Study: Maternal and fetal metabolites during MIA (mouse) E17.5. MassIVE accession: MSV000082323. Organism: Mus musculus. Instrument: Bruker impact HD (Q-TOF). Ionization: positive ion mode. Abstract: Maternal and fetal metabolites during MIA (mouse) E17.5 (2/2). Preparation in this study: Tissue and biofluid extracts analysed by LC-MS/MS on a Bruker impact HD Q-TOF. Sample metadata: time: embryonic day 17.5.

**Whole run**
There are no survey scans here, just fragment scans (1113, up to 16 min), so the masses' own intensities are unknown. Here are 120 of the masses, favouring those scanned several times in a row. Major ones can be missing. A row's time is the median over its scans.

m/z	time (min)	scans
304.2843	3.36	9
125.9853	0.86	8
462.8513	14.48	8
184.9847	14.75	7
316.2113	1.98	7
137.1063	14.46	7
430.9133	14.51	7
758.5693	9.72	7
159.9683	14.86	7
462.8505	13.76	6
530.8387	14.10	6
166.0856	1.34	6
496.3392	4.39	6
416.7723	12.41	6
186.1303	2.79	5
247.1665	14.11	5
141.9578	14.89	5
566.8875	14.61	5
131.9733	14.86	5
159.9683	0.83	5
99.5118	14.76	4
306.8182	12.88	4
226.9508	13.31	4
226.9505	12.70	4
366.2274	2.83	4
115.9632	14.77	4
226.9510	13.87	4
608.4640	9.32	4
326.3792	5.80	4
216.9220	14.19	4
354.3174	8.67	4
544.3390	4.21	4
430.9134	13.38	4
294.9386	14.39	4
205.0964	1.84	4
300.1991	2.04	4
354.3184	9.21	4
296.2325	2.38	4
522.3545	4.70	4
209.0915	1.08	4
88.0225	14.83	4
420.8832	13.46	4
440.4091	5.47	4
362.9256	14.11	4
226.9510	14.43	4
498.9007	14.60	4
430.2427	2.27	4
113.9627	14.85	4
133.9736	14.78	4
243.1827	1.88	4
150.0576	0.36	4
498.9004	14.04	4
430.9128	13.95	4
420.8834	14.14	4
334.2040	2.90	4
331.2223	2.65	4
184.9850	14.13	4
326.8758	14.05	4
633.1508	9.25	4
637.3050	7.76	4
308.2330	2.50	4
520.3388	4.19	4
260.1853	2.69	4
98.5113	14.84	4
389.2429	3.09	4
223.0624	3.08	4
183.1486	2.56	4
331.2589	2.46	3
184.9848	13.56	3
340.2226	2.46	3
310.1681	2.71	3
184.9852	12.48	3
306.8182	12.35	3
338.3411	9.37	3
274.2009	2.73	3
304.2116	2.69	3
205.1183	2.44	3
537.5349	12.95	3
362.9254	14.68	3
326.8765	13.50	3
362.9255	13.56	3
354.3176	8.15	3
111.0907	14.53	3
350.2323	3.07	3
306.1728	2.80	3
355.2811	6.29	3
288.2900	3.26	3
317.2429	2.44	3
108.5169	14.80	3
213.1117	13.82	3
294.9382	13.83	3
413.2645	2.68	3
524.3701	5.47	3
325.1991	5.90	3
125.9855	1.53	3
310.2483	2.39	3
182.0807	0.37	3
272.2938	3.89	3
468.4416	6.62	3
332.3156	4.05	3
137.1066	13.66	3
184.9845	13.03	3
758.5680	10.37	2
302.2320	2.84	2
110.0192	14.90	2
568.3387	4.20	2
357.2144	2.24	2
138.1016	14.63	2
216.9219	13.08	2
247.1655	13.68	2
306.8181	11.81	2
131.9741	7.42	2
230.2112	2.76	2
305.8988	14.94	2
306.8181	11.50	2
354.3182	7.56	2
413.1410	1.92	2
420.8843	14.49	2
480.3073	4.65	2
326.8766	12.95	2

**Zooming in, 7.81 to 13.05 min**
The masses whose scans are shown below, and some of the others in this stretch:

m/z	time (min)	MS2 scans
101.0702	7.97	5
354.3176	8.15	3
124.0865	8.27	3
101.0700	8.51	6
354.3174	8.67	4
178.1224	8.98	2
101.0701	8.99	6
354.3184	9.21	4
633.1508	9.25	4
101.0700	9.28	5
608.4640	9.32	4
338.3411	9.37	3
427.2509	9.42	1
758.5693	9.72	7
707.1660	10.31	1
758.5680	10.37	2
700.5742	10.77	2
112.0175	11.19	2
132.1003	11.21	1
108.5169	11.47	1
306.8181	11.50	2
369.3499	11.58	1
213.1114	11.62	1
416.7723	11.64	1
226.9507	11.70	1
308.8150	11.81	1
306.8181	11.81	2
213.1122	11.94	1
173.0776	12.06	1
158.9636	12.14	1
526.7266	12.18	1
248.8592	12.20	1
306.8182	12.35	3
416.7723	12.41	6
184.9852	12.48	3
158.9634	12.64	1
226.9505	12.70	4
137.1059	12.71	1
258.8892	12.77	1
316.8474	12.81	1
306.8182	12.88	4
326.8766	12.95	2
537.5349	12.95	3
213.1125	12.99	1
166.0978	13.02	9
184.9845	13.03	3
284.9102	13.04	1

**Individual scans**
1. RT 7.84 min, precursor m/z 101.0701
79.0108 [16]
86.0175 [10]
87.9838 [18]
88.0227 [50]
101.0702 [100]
Ion formula probably C4H9N2O+. This scan alone may not settle the call.

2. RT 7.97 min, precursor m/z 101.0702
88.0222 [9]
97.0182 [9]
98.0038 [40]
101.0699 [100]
Ion formula probably C4H9N2O+. This scan alone may not settle the call.

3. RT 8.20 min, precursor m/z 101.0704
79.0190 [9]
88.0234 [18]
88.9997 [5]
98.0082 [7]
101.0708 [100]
Ion formula probably C4H9N2O+. This scan alone may not settle the call.

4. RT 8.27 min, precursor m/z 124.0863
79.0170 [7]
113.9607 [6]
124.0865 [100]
Ion formula probably C6H10N3+. This scan alone may not settle the call.

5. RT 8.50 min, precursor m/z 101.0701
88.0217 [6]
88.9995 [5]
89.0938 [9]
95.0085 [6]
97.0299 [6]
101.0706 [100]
Ion formula probably C4H9N2O+. This scan alone may not settle the call.

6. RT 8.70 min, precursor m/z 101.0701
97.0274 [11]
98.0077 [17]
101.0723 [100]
Ion formula probably C4H9N2O+. This scan alone may not settle the call.

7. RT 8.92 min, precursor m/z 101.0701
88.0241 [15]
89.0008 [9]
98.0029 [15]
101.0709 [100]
Ion formula probably C4H9N2O+. This scan alone may not settle the call.

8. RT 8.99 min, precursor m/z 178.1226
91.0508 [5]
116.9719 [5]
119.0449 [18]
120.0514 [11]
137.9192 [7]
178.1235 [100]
The ion is C11H16NO+.

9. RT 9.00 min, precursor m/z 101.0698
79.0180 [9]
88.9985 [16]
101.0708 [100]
Ion formula probably C4H9N2O+.

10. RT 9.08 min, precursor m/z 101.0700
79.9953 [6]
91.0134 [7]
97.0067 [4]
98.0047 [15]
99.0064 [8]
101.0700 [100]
Ion formula probably C4H9N2O+.

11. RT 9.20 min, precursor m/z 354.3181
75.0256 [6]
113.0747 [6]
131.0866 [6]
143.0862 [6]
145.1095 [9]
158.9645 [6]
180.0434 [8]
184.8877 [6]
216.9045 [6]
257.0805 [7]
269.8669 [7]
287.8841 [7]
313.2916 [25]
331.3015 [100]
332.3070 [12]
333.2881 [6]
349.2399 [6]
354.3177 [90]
Not annotated.

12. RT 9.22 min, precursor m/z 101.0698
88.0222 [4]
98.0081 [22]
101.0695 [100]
Ion formula probably C4H9N2O+.

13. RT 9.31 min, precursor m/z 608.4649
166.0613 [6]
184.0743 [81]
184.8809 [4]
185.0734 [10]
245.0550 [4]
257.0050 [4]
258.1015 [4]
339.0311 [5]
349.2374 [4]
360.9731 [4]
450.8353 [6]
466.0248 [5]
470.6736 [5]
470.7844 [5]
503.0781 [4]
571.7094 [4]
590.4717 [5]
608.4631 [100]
Ion C32H67NO7P+, likely [M+H]+ of C32H66NO7P; structure open. (p = 0.93) Likely class: Glycerophospholipids.

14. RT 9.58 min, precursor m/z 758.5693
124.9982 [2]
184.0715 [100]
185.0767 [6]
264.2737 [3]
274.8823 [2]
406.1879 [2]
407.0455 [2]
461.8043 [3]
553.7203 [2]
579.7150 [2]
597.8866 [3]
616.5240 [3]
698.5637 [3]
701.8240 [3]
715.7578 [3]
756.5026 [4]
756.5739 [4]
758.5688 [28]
Lipid: PC 34:2 (C42H80NO8P, [M+H]+).

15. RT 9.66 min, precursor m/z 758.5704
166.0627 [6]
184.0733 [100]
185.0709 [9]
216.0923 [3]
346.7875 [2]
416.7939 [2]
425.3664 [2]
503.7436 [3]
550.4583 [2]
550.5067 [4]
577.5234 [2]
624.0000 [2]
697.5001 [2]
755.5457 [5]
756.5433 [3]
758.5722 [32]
Level 3: PC 34:2 | C42H80NO8P | [M+H]+.
Peak assignments: m/z 758.5722 precursor; m/z 184.0733 C5H15NO4P+; m/z 166.0627 C5H13NO3P+

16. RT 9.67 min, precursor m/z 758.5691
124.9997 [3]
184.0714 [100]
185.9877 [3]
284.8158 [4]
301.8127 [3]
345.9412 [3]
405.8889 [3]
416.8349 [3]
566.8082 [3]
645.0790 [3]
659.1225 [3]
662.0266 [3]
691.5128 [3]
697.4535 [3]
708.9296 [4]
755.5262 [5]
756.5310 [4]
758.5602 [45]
[M+H]+ of PC 34:2, C42H80NO8P (rule-based lipid annotation).

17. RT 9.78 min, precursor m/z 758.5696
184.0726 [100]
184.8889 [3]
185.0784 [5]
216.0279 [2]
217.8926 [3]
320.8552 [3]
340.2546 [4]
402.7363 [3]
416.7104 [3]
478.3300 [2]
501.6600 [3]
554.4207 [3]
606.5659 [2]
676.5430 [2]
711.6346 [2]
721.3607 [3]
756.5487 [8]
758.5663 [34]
phosphatidylcholine; PC 34:2; C42H80NO8P; [M+H]+.
Peak assignments: m/z 758.5663 precursor; m/z 184.0726 C5H15NO4P+

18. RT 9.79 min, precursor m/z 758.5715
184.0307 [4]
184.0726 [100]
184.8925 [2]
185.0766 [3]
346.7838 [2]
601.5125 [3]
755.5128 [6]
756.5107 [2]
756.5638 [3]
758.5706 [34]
PC 34:2, C42H80NO8P, [M+H]+; phosphatidylcholine by its class-specific fragments.
Peak assignments: m/z 758.5706 precursor; m/z 184.0726 C5H15NO4P+

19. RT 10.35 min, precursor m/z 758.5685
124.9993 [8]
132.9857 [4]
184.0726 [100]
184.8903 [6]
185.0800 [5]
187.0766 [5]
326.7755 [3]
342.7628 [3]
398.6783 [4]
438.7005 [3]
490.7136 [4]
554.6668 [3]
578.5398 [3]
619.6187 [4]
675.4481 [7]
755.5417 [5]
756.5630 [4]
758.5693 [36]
PC 34:2, C42H80NO8P, [M+H]+; phosphatidylcholine by its class-specific fragments.
Peak assignments: m/z 758.5693 precursor; m/z 187.0766 C12H11O2+; m/z 185.0800 C9H13O4+; m/z 184.0726 C5H15NO4P+; m/z 124.9993 C2H6O4P+

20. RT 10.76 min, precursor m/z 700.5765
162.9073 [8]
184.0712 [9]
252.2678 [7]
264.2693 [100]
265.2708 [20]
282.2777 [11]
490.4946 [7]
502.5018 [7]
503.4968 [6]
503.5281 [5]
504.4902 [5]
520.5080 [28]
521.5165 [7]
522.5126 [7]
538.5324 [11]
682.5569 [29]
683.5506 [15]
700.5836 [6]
Lipid: HexCer 18:1;O2/16:0 (C40H77NO8, [M+H]+).
Peak assignments: m/z 683.5506 C40H75O8+ (NH3 lost); m/z 682.5569 C40H76NO7+ (H2O lost); m/z 538.5324 C38H68N+; m/z 520.5080 C34H66NO2+ (C6H12O6 lost); m/z 502.5018 C34H64NO+ (C6H14O7 lost); m/z 490.4946 C33H64NO+; m/z 282.2777 C18H36NO+; m/z 264.2693 C18H34N+; m/z 252.2678 C17H34N+

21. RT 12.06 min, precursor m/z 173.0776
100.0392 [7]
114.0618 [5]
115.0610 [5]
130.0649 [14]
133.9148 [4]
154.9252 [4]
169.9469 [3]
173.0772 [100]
No confident match or formula.

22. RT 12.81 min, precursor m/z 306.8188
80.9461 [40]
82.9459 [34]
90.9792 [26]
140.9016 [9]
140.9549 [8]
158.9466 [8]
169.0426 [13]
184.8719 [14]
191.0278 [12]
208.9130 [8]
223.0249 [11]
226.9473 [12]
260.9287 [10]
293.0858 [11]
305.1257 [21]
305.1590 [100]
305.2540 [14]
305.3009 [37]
Reads as inorganic or metal-containing ion. This scan alone may not settle the call. (p = 0.74)

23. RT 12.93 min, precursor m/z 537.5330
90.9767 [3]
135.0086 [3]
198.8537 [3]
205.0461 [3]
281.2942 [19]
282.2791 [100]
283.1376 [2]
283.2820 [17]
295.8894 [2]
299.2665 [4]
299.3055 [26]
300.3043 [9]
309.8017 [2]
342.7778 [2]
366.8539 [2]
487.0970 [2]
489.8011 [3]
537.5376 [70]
Tentatively N-[2-(hexadecanoylamino)ethyl]hexadecanamide, CCCCCCCCCCCCCCCC(=O)NCCNC(=O)CCCCCCCCCCCCCCC or a related isomer (C34H68N2O2, [M+H]+). (p = 0.64). Likely class: Fatty Acyls. This scan alone may not settle the call.
Peak assignments: m/z 537.5376 precursor; m/z 299.3055 C18H39N2O+; m/z 282.2791 C18H36NO+; m/z 281.2942 C18H37N2+

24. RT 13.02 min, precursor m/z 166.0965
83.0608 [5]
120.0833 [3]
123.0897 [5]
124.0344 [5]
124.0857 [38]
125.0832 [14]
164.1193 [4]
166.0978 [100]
Ion C8H12N3O+, likely [M+H]+ of C8H11N3O; structure open. (p = 0.95).
Peak assignments: m/z 166.0978 precursor; m/z 124.0857 C6H10N3+ (C2H2O lost); m/z 83.0608 C4H7N2+ (C4H5NO lost)

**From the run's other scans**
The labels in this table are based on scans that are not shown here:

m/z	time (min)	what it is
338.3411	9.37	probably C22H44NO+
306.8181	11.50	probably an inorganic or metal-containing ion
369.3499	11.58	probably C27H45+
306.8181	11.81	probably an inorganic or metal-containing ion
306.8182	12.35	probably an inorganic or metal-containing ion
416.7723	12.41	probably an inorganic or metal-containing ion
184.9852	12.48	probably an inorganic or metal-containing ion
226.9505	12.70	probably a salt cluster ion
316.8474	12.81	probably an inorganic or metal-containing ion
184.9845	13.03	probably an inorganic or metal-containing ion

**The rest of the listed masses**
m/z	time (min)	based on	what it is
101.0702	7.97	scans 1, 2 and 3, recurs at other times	tentatively C4H9N2O+ (perhaps background, or a peak's tail)
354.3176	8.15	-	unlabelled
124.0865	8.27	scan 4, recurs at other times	tentatively C6H10N3+ (perhaps background, or a peak's tail)
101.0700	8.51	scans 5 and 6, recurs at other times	tentatively C4H9N2O+ (perhaps background, or a peak's tail)
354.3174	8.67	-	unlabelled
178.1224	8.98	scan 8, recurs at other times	probably C11H16NO+ (perhaps background, or a peak's tail)
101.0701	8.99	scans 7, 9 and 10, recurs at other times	tentatively C4H9N2O+ (perhaps background, or a peak's tail)
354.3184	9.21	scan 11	unlabelled
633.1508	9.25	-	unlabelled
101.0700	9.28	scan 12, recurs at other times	tentatively C4H9N2O+ (perhaps background, or a peak's tail)
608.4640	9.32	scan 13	probably C32H66NO7P [M+H]+
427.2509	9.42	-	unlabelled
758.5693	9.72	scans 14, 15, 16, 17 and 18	PC 34:2, C42H80NO8P [M+H]+
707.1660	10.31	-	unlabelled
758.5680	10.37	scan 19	PC 34:2, C42H80NO8P [M+H]+
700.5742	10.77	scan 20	HexCer 18:1;O2/16:0, C40H77NO8 [M+H]+
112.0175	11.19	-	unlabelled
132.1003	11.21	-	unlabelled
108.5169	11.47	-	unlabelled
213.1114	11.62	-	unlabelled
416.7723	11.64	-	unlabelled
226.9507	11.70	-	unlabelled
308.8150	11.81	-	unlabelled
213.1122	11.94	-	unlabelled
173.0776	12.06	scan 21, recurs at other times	unlabelled (perhaps background, or a peak's tail)
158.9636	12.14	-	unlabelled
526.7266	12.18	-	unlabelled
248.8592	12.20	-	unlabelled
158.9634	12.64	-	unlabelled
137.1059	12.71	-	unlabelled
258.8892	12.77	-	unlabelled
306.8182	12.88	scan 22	probably an inorganic or metal-containing ion
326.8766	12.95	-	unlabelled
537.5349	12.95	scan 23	tentatively N-[2-(hexadecanoylamino)ethyl]hexadecanamide or an isomer, C34H68N2O2 [M+H]+, usually a lab contaminant
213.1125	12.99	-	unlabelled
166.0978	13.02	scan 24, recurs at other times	probably C8H11N3O [M+H]+ (perhaps background, or a peak's tail)
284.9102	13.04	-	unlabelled